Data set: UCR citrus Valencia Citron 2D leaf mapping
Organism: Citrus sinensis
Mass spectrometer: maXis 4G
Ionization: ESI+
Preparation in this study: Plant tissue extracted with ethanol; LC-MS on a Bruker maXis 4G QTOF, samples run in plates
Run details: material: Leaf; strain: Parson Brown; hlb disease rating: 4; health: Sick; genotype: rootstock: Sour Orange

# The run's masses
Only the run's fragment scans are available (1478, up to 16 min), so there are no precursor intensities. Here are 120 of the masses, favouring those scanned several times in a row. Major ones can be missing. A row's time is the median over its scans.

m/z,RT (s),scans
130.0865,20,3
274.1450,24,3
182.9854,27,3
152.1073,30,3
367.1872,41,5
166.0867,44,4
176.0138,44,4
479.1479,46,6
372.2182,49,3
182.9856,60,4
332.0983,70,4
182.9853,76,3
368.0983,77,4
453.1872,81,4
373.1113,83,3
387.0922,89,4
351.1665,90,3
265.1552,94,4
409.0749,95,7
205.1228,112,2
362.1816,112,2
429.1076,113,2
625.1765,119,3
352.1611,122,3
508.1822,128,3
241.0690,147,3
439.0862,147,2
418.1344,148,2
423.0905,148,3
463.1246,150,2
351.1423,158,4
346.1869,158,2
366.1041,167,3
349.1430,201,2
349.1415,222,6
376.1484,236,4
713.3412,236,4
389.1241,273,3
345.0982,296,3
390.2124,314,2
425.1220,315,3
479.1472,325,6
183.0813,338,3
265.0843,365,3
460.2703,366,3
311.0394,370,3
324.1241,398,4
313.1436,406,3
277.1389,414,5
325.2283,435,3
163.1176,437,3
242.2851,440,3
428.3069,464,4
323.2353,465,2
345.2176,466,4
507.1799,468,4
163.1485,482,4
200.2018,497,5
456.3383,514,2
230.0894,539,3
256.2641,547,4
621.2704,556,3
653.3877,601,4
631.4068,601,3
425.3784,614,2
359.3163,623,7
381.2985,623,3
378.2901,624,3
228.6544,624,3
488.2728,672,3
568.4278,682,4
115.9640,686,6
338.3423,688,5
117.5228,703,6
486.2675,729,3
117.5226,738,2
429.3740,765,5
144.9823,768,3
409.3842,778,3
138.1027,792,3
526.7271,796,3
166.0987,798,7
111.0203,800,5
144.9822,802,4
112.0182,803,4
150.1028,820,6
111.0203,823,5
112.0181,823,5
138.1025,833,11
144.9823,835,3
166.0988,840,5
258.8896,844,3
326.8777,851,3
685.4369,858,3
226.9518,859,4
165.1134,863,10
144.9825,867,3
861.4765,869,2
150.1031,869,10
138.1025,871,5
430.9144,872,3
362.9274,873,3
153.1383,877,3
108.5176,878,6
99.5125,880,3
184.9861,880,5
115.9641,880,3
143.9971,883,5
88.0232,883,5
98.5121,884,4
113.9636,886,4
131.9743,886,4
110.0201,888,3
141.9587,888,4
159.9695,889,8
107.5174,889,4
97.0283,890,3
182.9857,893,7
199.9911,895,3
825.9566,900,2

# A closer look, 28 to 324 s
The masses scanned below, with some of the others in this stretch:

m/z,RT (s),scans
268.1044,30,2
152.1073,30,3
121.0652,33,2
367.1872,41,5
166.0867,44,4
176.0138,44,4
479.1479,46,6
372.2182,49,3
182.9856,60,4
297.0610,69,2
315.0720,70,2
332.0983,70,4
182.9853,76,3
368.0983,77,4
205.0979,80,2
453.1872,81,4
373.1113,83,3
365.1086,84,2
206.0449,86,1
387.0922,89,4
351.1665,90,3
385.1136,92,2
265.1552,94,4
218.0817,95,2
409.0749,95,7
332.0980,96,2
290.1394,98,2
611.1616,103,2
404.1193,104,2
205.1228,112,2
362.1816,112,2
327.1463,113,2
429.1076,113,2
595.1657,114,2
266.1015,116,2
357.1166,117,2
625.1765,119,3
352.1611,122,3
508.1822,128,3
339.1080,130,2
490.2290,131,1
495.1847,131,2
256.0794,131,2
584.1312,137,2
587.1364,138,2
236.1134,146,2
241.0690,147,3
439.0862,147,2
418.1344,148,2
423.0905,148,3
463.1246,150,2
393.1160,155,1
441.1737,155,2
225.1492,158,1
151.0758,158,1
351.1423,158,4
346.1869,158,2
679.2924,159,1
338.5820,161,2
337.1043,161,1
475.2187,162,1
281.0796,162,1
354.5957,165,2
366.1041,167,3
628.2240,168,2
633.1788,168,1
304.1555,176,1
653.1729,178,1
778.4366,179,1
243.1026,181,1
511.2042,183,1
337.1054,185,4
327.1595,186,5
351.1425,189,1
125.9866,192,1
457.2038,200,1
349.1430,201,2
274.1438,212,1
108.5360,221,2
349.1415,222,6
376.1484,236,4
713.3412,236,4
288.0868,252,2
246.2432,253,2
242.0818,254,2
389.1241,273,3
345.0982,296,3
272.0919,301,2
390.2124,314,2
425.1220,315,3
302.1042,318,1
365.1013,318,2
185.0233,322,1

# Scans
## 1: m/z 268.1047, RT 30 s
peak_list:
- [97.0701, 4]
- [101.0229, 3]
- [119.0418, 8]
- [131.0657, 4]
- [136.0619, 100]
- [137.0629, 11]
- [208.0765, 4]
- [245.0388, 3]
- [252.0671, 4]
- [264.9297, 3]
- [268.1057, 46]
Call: C10H14N5O4+; most likely C10H13N5O4 as [M+H]+. No structure assigned. Confidence 0.90. Class: Purine nucleosides.
Structure candidates for C10H13N5O4 [M+H]+, most likely first: Adenosine, Nc1ncnc2c1ncn2C1OC(CO)C(O)C1O: 0.21; 2-(6-aminopurin-9-yl)-5-methoxyoxolane-3,4-diol, COC1OC(n2cnc3c(N)ncnc32)C(O)C1O: 0.05; other: 0.74

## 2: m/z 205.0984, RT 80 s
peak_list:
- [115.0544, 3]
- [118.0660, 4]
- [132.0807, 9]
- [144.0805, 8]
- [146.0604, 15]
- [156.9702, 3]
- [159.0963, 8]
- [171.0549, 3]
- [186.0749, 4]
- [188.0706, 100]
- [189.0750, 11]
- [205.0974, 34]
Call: Peaks explained: 188.0706 C11H10NO2+, 146.0604 C9H8NO+, 144.0805 C10H10N+, 132.0807 C9H10N+. Likely Tryptophan, NC(Cc1c[nH]c2ccccc12)C(=O)O (C11H12N2O2, [M+H]+). Confidence 0.81.
Structure candidates for C11H12N2O2 [M+H]+, most likely first: Tryptophan, NC(Cc1c[nH]c2ccccc12)C(=O)O: 0.81; other: 0.19

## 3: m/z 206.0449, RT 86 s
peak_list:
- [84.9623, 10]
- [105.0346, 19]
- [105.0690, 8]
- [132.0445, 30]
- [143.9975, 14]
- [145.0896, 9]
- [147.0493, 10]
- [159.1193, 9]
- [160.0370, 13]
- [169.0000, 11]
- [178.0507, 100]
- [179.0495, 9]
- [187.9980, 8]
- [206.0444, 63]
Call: Fragments: 178.0507 C9H8NO3+, 132.0445 C8H6NO+, 105.0346 C7H5O+. C10H8NO4+; most likely C10H7NO4 as [M+H]+. No structure assigned. Confidence 0.90.
Structure candidates for C10H7NO4 [M+H]+, most likely first: xanthurenic acid, O=C(O)c1cc(O)c2cccc(O)c2n1: 0.25; 6-hydroxykynurenic acid, O=C(O)c1cc(=O)c2cc(O)ccc2[nH]1: 0.05; other: 0.70

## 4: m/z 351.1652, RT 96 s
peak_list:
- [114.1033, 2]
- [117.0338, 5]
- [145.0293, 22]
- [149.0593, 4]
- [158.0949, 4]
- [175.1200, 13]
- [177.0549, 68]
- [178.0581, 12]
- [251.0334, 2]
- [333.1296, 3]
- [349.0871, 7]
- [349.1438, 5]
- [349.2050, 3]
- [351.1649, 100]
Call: Fragments: 177.0549 C10H9O3+, 158.0949 C11H12N+, 149.0593 C9H9O2+, 145.0293 C9H5O2+, 117.0338 C8H5O+. C16H23N4O5+; most likely C16H22N4O5 as [M+H]+. No structure assigned. Confidence 0.95. Class: Carboxylic acids and derivatives.
Structure candidates for C16H22N4O5 [M+H]+, most likely first: COc1cc(C=CC(=O)NC(CCCNC(=N)N)C(=O)O)ccc1O (in silico): 0.20; COc1ccc(C=CC(=O)NC(CCCN=C(N)N)C(=O)O)cc1O: 0.06; other: 0.74

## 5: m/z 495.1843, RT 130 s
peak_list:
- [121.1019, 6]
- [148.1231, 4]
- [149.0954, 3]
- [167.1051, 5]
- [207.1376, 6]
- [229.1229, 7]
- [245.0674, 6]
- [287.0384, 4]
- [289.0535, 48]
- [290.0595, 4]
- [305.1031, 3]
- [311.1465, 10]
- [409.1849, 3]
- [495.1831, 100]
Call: Assigned product ions: 245.0674 C10H13O7+, 229.1229 C15H17O2+, 207.1376 C13H19O2+, 121.1019 C9H13+. C22H32NaO11+; most likely C22H32O11 as [M+Na]+. No structure assigned. Confidence 0.96.

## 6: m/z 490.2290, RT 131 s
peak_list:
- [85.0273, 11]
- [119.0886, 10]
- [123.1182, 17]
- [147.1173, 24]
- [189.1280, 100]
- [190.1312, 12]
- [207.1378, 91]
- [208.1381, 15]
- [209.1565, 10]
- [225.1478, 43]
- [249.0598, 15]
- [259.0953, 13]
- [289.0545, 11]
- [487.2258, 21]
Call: Comes out with scan 5, and the two masses fit one molecule, C22H32O11, as [M+Na]+ there and [M+NH4]+ here. The ion is then C22H36NO11+.

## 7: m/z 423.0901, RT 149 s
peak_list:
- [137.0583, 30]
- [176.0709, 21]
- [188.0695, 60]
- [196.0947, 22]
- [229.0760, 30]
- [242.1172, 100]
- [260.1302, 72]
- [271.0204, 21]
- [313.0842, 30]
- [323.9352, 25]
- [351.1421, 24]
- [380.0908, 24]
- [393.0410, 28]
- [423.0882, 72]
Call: Tentative composition C17H20NaO11+. A better scan would help confirm this.

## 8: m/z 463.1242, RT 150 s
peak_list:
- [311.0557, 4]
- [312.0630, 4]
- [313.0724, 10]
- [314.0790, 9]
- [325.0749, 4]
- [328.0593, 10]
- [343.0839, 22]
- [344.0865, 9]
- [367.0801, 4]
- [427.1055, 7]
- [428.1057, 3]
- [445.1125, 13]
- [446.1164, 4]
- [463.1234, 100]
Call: The ion is C22H23O11+. A better scan would help confirm this. Confidence 0.96.

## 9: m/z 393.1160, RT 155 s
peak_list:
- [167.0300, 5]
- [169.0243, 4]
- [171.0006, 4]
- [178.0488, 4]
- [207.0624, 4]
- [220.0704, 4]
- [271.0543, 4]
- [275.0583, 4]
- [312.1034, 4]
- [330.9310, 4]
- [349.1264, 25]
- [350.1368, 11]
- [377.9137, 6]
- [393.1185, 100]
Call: Tentative composition C17H22NaO9+. A better scan would help confirm this.

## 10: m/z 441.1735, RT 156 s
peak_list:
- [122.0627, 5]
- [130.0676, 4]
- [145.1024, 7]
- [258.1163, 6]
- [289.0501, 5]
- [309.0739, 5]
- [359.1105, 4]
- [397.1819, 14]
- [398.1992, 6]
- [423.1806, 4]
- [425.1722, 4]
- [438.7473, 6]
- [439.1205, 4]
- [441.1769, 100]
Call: Tentative composition C19H30NaO10+. A better scan would help confirm this.

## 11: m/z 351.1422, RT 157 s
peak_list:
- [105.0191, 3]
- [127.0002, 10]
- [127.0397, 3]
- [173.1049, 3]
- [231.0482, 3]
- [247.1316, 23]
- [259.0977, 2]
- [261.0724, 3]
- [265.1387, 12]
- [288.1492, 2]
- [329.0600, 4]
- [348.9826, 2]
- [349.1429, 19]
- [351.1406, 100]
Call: C16H24NaO7+; most likely C16H24O7 as [M+Na]+. No structure assigned. A better scan would help confirm this. Confidence 0.89.

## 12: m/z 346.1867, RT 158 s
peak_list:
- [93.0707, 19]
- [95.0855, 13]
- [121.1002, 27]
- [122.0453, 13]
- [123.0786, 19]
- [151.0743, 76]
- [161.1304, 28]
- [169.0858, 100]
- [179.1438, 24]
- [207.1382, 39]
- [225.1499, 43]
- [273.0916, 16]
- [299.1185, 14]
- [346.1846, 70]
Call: Comes out with scan 11, and the two masses fit one molecule, C16H24O7, as [M+Na]+ there and [M+NH4]+ here. So this ion is probably C16H28NO7+.

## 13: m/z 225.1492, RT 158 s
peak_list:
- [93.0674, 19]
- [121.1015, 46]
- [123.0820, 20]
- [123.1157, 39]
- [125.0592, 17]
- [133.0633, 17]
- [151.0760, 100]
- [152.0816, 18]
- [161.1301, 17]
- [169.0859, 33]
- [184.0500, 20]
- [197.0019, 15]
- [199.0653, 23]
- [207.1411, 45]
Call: Assigned ions: 151.0760 C9H11O2+, 123.1157 C9H15+, 121.1015 C9H13+. The ion is C13H21O3+.

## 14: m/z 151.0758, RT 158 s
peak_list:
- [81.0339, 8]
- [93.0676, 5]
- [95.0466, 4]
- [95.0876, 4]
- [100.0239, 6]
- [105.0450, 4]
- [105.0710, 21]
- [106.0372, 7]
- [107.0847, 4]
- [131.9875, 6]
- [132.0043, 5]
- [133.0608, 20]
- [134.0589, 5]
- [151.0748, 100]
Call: Fragments: 105.0710 C8H9+, 81.0339 C5H5O+. C9H11O2+; most likely C9H10O2 as [M+H]+. No structure assigned.

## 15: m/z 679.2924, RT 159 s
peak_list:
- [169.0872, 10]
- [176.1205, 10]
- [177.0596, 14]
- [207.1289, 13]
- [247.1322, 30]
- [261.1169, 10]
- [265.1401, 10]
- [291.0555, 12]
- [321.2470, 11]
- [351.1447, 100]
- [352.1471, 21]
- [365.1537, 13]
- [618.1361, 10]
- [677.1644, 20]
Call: Appears at about the same time as scan 11, and the two masses fit one molecule, C16H24O7, as [M+Na]+ there and [2M+Na]+ here. That would make the ion C32H48NaO14+.

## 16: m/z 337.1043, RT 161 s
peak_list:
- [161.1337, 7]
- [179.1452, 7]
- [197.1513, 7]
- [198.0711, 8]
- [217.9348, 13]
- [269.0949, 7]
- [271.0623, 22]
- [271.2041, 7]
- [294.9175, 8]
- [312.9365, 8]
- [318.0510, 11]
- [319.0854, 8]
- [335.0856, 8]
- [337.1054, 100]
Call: Tentative composition C18H18NaO5+. A better scan would help confirm this.

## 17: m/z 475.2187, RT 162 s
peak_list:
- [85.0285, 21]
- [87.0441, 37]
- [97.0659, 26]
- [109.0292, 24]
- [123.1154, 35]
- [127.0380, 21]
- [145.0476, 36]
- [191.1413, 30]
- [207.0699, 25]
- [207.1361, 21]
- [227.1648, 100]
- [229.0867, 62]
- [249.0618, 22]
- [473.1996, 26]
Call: Tentative composition C22H35O11+. A better scan would help confirm this. Confidence 0.80.

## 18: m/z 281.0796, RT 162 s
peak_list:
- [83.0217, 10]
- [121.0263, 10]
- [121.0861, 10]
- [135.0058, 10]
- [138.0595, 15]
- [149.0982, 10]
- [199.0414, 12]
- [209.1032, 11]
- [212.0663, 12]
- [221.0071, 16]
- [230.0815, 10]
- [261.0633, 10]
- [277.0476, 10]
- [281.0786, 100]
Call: Tentative composition C15H14NaO4+. Another ion of the same compound would help confirm this.

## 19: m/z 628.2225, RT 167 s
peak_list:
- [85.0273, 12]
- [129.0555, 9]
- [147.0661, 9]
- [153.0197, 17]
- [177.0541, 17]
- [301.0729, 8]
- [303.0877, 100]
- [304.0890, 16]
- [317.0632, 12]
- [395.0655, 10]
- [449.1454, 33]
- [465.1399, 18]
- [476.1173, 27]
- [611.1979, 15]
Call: Peaks explained: 611.1979 C28H35O15+, 465.1399 C22H25O11+, 303.0877 C16H15O6+, 177.0541 C10H9O3+. [M+NH4]+ of C28H34O15: Hesperidin, COc1ccc(C2CC(=O)c3c(O)cc(OC4OC(COC5OC(C)C(O)C(O)C5O)C(O)C(O)C4O)cc3O2)cc1O, or an isomer much like it. Confidence 0.96.
Structure candidates for C28H34O15 [M+NH4]+, most likely first: Hesperidin, COc1ccc(C2CC(=O)c3c(O)cc(OC4OC(COC5OC(C)C(O)C(O)C5O)C(O)C(O)C4O)cc3O2)cc1O: 0.36; Neohesperidin, COc1ccc(C2CC(=O)c3c(O)cc(OC4OC(CO)C(O)C(O)C4OC4OC(C)C(O)C(O)C4O)cc3O2)cc1O: 0.11; Clematin, COc1cc(C2CC(=O)c3c(O)cc(OC4OC(COC5OC(C)C(O)C(O)C5O)C(O)C(O)C4O)cc3O2)ccc1O: 0.04; other: 0.49

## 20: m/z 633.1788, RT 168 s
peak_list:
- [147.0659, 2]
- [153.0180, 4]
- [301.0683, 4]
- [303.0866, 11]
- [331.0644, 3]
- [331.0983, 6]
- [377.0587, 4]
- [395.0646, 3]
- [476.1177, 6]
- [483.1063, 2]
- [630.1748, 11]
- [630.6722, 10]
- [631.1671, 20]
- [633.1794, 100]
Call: Comes out with scan 19, and together they fit one molecule, C28H34O15, as [M+NH4]+ there and [M+Na]+ here. The ion is then C28H34NaO15+.

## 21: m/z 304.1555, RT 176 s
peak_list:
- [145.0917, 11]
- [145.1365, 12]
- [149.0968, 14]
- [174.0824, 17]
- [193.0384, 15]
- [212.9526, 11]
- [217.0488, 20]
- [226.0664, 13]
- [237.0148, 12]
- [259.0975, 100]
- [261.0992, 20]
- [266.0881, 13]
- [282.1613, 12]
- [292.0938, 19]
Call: Tentative composition C17H22NO4+. A better scan would help confirm this.

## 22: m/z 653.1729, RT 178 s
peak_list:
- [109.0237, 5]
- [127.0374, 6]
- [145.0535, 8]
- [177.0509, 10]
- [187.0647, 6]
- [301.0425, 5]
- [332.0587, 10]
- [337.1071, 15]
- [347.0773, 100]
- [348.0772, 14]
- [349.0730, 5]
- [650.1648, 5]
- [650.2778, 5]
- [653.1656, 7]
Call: Assigned ions: 347.0773 C17H15O8+, 337.1071 C20H17O5+, 301.0425 C8H13O12+, 127.0374 C6H7O3+. Tentative composition C29H33O17+. Confidence 0.60.

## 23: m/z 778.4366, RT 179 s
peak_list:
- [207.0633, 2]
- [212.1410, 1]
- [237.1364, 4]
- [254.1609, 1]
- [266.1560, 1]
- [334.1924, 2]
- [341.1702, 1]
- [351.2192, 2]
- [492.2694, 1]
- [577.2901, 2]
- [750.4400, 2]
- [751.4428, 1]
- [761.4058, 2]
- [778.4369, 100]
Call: Neutral losses: NH3 to 761.4058, CO to 750.4400.

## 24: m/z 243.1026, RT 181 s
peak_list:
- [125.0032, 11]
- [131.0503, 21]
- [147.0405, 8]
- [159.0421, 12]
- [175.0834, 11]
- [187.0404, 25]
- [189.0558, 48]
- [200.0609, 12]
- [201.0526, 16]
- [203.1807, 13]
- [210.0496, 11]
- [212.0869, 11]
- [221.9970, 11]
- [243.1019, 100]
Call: Peaks explained: 189.0558 C11H9O3+, 187.0404 C11H7O3+, 131.0503 C9H7O+. C15H15O3+; most likely C15H14O3 as [M+H]+. No structure assigned.

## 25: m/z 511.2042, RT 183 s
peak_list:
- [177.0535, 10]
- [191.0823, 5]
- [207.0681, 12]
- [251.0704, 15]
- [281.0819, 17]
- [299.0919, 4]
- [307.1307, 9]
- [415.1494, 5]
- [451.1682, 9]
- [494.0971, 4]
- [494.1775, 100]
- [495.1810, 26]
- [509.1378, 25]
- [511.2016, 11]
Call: Candidate ion formulas, none certain: C22H31N4O10+ 0.34; C23H35N4O5S2+ 0.20. Neutral losses: NH3 to 494.1775.

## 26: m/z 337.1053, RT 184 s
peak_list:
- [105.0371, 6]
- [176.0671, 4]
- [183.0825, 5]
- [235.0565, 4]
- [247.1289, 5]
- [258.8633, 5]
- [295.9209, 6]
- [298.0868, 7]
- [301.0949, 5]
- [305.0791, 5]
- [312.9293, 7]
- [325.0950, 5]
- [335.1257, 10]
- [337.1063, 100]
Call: Tentative composition C18H18NaO5+. Another ion of the same compound would help confirm this.

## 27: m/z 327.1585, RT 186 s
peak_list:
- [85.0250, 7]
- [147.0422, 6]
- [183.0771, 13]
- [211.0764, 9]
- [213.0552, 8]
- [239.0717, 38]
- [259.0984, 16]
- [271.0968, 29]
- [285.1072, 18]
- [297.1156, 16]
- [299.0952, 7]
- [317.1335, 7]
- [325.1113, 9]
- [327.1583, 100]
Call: Peaks explained: 271.0968 C16H15O4+, 259.0984 C15H15O4+, 239.0717 C15H11O3+. Tentative composition C20H23O4+.

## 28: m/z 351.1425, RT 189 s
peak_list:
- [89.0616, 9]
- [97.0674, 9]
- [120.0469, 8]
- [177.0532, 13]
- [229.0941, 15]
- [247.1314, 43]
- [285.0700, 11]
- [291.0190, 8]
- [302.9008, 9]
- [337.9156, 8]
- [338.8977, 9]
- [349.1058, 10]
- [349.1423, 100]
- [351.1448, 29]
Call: Tentative composition C16H24NaO7+. Another ion of the same compound would help confirm this. Much of the strong signal is not assigned to this ion.

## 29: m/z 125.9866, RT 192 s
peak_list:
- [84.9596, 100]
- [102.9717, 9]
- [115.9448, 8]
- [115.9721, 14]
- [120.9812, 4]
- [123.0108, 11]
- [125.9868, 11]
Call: Likely calcium adduct ion: CaC3H4NO2+. Confidence 0.65.

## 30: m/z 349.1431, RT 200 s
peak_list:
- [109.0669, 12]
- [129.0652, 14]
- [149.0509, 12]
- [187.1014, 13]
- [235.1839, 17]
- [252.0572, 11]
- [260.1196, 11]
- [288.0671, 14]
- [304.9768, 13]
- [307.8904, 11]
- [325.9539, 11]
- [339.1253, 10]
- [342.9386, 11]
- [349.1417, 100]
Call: Tentative composition C20H22NaO4+. Another ion of the same compound would help confirm this.

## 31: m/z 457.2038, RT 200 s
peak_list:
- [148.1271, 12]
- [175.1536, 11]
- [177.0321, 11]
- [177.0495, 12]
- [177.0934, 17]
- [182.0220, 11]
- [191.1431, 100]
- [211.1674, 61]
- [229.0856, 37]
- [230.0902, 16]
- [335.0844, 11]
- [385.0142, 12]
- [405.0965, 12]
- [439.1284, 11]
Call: C22H33O10+; most likely C22H32O10 as [M+H]+. No structure assigned. A better scan would help confirm this. Confidence 0.79.
Structure candidates for C22H32O10 [M+H]+, most likely first: CC1=CC(=O)CC(C)(C)C1C=CC(C)OC1OC(COC(=O)CC(=O)O)C(O)C(O)C1O (in silico): 0.12; other: 0.88

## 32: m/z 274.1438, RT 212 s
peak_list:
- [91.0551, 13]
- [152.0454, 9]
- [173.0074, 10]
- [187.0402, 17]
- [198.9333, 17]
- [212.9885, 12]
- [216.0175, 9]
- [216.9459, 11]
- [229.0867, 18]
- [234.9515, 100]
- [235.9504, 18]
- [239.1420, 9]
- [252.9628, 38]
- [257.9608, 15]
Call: Tentative composition C16H20NO3+. A better scan would help confirm this. Much of the strong signal is not assigned to this ion.

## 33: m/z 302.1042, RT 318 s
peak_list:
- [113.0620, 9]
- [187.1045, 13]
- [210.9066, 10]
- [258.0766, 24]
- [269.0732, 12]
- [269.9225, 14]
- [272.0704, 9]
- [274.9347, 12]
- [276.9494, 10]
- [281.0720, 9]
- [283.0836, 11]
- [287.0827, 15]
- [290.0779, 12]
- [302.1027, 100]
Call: The ion is C16H16NO5+. A better scan would help confirm this.

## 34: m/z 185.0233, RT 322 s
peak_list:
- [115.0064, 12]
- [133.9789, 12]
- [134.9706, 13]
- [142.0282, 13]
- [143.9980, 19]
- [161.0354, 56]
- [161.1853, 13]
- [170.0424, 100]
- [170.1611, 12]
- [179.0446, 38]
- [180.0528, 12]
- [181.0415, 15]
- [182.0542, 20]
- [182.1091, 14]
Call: No annotation.

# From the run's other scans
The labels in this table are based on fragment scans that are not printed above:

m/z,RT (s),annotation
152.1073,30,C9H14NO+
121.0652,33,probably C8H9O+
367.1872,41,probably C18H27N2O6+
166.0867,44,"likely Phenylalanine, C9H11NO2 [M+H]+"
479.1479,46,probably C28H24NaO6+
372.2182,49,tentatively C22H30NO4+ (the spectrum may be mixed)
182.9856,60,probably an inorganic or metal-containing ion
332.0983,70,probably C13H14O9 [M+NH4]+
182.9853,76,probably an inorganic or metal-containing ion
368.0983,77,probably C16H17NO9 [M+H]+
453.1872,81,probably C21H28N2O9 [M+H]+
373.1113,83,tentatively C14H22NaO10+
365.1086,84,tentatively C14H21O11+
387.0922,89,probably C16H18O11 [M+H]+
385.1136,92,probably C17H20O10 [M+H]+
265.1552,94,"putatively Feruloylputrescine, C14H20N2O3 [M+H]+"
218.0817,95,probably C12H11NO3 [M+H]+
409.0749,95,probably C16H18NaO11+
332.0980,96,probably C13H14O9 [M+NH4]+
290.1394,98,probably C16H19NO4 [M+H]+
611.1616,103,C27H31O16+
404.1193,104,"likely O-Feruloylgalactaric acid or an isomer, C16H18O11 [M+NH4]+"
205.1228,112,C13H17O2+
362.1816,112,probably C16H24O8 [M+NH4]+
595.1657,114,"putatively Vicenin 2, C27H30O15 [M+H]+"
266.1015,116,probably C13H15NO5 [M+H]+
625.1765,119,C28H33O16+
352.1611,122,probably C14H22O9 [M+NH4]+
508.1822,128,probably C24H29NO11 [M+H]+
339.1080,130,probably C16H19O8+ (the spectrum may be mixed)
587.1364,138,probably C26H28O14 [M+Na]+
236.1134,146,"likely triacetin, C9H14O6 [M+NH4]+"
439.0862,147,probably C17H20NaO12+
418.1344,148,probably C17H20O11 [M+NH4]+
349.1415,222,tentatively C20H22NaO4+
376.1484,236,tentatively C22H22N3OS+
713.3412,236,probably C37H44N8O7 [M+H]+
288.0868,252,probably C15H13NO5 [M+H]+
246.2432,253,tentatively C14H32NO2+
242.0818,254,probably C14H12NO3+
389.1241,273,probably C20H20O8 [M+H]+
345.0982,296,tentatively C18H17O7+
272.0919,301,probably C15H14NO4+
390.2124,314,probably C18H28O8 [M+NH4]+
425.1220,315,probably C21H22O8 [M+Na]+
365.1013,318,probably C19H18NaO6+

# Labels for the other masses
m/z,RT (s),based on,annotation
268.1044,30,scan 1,probably C10H13N5O4 [M+H]+
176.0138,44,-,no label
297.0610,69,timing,probably [M+H-H2O]+ of the molecule that gives 332.0983 (C13H14O9)
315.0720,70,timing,probably [M+H]+ of the molecule that gives 332.0983 (C13H14O9)
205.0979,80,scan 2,"likely Tryptophan, C11H12N2O2 [M+H]+"
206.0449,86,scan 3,probably C10H7NO4 [M+H]+
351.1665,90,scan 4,probably C16H22N4O5 [M+H]+
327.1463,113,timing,probably [M+H-H2O]+ of the molecule that gives 362.1816 (C16H24O8)
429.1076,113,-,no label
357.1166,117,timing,probably [M+Na]+ of the molecule that gives 352.1611 (C14H22O9)
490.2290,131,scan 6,probably C22H32O11 [M+NH4]+
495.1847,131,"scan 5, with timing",probably [M+Na]+ of the molecule that gives 490.2290 (C22H32O11)
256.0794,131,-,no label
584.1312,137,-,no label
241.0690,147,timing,probably [M+Na]+ of the molecule that gives 236.1134 (likely triacetin)
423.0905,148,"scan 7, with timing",probably [M+Na]+ of the molecule that gives 418.1344 (C17H20O11)
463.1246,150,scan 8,probably C22H23O11+
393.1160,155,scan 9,tentatively C17H22NaO9+
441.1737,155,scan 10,tentatively C19H30NaO10+
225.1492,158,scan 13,probably C13H21O3+
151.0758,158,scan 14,probably C9H10O2 [M+H]+
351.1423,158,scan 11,probably C16H24O7 [M+Na]+
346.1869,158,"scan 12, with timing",probably [M+NH4]+ of the molecule that gives 351.1423 (C16H24O7)
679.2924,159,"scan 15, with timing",probably [2M+Na]+ of the molecule that gives 351.1423 (C16H24O7)
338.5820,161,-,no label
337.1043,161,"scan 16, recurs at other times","tentatively C18H18NaO5+ (perhaps background, or a peak's tail)"
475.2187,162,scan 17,tentatively C22H35O11+
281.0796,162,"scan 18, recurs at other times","tentatively C15H14NaO4+ (perhaps background, or a peak's tail)"
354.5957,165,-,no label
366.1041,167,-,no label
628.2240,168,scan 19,"Hesperidin or an isomer, C28H34O15 [M+NH4]+"
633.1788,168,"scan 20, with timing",probably [M+Na]+ of the molecule that gives 628.2240 (Hesperidin or an isomer)
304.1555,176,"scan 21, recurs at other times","tentatively C17H22NO4+ (perhaps background, or a peak's tail)"
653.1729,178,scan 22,tentatively C29H33O17+
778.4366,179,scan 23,no label
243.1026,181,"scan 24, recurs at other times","probably C15H14O3 [M+H]+ (perhaps background, or a peak's tail)"
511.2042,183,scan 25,no label
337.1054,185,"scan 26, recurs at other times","tentatively C18H18NaO5+ (perhaps background, or a peak's tail)"
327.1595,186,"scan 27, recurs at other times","tentatively C20H23O4+ (perhaps background, or a peak's tail)"
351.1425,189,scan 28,tentatively C16H24NaO7+ (the spectrum may be mixed)
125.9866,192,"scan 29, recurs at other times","probably a calcium adduct ion (perhaps background, or a peak's tail)"
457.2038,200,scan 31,probably C22H32O10 [M+H]+
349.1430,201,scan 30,tentatively C20H22NaO4+
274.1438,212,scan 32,tentatively C16H20NO3+ (the spectrum may be mixed)
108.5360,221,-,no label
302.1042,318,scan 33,probably C16H16NO5+
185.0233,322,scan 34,no label

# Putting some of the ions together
- At 70 s, 3 masses probably come from one molecule, C13H14O9: 332.0983 [M+NH4]+, 315.0720 [M+H]+ and 297.0610 [M+H-H2O]+.
- At 112 s, 2 masses probably come from one molecule, C16H24O8: 362.1816 [M+NH4]+ and 327.1463 [M+H-H2O]+.
- At 122 s, 2 masses probably come from one molecule, C14H22O9: 352.1611 [M+NH4]+ and 357.1166 [M+Na]+.
- At 131 s, 2 masses probably come from one molecule, C22H32O11: 490.2290 [M+NH4]+ and 495.1847 [M+Na]+.
- At 146 s, 2 masses probably come from one molecule, likely triacetin (C9H14O6): 236.1134 [M+NH4]+ and 241.0690 [M+Na]+.
- At 148 s, 2 masses probably come from one molecule, C17H20O11: 418.1344 [M+NH4]+ and 423.0905 [M+Na]+.
- At 158 s, 3 masses probably come from one molecule, C16H24O7: 351.1423 [M+Na]+, 346.1869 [M+NH4]+ and 679.2924 [2M+Na]+.
- At 168 s, 2 masses probably come from one molecule, Hesperidin or an isomer (C28H34O15): 628.2240 [M+NH4]+ and 633.1788 [M+Na]+.